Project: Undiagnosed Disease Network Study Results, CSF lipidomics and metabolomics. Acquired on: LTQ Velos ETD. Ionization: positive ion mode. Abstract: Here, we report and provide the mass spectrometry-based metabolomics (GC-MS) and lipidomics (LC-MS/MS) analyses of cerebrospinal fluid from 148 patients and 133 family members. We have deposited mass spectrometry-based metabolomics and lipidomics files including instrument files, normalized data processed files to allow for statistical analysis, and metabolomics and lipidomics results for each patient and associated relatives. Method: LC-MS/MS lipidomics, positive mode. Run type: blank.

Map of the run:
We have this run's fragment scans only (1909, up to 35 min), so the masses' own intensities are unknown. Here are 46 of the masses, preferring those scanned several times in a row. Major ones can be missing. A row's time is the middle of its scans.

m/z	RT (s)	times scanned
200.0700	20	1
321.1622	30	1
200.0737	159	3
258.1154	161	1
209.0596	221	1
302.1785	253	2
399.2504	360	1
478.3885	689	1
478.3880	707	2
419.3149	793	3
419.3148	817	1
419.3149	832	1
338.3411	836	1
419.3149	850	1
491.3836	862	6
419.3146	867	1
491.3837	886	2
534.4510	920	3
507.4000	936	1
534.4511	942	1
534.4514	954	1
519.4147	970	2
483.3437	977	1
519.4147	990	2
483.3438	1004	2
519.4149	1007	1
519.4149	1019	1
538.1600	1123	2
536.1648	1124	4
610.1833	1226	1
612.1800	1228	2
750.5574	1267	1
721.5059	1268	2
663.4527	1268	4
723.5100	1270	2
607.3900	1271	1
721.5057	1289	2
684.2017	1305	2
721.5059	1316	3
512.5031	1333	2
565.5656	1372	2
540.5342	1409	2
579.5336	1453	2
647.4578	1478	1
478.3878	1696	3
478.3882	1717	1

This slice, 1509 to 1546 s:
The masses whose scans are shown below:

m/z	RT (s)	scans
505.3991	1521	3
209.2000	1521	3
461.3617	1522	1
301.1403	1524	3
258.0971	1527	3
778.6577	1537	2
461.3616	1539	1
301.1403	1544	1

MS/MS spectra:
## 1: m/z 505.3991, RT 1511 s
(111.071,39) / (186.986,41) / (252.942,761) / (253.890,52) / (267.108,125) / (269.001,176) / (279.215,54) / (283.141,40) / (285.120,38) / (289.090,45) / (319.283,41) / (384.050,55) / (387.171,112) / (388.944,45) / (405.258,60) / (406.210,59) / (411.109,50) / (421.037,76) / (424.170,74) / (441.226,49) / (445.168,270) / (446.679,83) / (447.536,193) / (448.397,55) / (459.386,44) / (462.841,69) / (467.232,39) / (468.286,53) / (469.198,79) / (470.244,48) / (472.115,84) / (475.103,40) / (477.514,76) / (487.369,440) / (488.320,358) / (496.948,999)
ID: Ion formula probably C30H53N2O4+. A better scan would help confirm this. Much of the strong signal is not assigned to this ion.

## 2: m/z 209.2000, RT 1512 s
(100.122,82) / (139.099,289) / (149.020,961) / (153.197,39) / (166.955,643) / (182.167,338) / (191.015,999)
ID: Ion formula probably C13H25N2+. A better scan would help confirm this. Much of the strong signal is not assigned to this ion.

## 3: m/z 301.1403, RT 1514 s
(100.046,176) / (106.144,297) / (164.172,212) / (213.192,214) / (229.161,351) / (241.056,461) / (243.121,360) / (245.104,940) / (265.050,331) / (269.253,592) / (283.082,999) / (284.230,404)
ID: Ion formula probably C16H22NaO4+. A better scan would help confirm this.

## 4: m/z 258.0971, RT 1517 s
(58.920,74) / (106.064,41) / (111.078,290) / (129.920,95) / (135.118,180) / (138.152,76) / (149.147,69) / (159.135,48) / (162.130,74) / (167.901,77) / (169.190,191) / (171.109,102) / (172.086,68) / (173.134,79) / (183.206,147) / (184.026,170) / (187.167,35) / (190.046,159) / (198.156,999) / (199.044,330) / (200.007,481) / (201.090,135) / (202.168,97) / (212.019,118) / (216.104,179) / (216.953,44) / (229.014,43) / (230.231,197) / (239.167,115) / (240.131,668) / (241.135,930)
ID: No annotation.

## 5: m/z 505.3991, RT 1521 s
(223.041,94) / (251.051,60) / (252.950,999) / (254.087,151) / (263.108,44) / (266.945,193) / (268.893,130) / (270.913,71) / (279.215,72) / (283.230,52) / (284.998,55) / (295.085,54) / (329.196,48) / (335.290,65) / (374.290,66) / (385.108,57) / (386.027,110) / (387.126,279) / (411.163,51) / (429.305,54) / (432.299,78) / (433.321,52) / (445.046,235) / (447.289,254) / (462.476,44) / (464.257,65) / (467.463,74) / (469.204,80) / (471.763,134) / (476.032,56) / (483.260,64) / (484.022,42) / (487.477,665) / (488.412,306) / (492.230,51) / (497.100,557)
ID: Ion formula probably C30H53N2O4+. A better scan would help confirm this. Much of the strong signal is not assigned to this ion.

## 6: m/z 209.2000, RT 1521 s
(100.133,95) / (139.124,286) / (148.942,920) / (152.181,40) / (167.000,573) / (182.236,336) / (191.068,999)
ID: Ion formula probably C13H25N2+. A better scan would help confirm this. Much of the strong signal is not assigned to this ion.

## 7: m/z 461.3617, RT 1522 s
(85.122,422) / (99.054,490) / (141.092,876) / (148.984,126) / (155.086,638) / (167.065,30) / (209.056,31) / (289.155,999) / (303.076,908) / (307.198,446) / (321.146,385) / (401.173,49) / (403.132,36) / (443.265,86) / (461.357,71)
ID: Ion formula probably C29H49O4+. A better scan would help confirm this. Much of the strong signal is not assigned to this ion.

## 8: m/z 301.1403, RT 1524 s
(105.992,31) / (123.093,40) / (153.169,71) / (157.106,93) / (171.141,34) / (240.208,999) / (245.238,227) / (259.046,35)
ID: Ion formula probably C16H22NaO4+. A better scan would help confirm this.

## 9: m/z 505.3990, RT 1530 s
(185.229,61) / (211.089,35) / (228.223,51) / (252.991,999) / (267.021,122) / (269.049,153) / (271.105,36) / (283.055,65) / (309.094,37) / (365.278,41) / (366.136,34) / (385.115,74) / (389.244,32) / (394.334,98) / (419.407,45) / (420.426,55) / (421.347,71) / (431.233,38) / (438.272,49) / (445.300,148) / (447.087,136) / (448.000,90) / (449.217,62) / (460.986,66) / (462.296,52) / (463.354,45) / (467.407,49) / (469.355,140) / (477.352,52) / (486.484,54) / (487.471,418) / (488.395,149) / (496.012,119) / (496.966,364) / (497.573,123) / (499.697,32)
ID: Ion formula probably C30H53N2O4+. A better scan would help confirm this.

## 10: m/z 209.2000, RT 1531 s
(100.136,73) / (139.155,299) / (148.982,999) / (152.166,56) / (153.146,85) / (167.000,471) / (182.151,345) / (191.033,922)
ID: Composition C13H25N2+; not identified further. A better scan would help confirm this. Much of the strong signal is not assigned to this ion.

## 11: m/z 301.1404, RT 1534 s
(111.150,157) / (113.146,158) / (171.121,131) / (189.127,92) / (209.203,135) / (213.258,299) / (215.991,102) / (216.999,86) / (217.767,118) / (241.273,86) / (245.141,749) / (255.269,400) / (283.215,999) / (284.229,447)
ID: Ion formula probably C16H22NaO4+. A better scan would help confirm this.

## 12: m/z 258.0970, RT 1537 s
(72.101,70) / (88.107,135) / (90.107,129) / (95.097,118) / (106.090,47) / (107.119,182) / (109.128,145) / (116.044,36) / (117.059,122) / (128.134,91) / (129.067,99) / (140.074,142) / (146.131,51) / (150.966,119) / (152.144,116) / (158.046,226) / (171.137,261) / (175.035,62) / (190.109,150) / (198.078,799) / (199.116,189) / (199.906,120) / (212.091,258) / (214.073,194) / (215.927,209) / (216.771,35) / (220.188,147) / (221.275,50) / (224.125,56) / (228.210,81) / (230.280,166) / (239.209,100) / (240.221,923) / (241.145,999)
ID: Neutral losses: CH2O2 to 212.091.

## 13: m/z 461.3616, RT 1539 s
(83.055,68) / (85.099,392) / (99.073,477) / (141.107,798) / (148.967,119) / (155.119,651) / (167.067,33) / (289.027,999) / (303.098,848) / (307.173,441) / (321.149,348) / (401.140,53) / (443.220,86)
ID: Composition C29H49O4+; not identified further. A better scan would help confirm this. Much of the strong signal is not assigned to this ion.

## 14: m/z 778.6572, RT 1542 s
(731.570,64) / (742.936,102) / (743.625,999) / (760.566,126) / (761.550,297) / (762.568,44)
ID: A weak lead: HexCer 41:2;O2, C47H89NO8, [M+H-H2O]+.
Fragment ions:
- m/z 743.625 C47H83O6+ (H2O + NH3 lost)

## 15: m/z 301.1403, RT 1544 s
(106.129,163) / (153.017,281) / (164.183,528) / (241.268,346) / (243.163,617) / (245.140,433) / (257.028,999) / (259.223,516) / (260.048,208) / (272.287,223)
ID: Composition C16H22NaO4+; not identified further. Another ion of the same compound would help confirm this.

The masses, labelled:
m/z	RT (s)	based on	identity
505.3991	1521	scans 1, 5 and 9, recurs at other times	tentatively C30H53N2O4+ (the spectrum may be mixed) (perhaps background, or a peak's tail)
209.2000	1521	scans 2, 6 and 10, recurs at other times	tentatively C13H25N2+ (the spectrum may be mixed) (perhaps background, or a peak's tail)
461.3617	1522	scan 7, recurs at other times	tentatively C29H49O4+ (the spectrum may be mixed) (perhaps background, or a peak's tail)
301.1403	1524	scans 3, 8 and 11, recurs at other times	tentatively C16H22NaO4+ (perhaps background, or a peak's tail)
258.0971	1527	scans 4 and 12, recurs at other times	unlabelled (perhaps background, or a peak's tail)
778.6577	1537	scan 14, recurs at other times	tentatively HexCer 41:2;O2, C47H89NO8 [M+H-H2O]+ (perhaps background, or a peak's tail)
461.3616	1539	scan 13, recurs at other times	probably C29H49O4+ (the spectrum may be mixed) (perhaps background, or a peak's tail)
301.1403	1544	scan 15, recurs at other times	probably C16H22NaO4+ (perhaps background, or a peak's tail)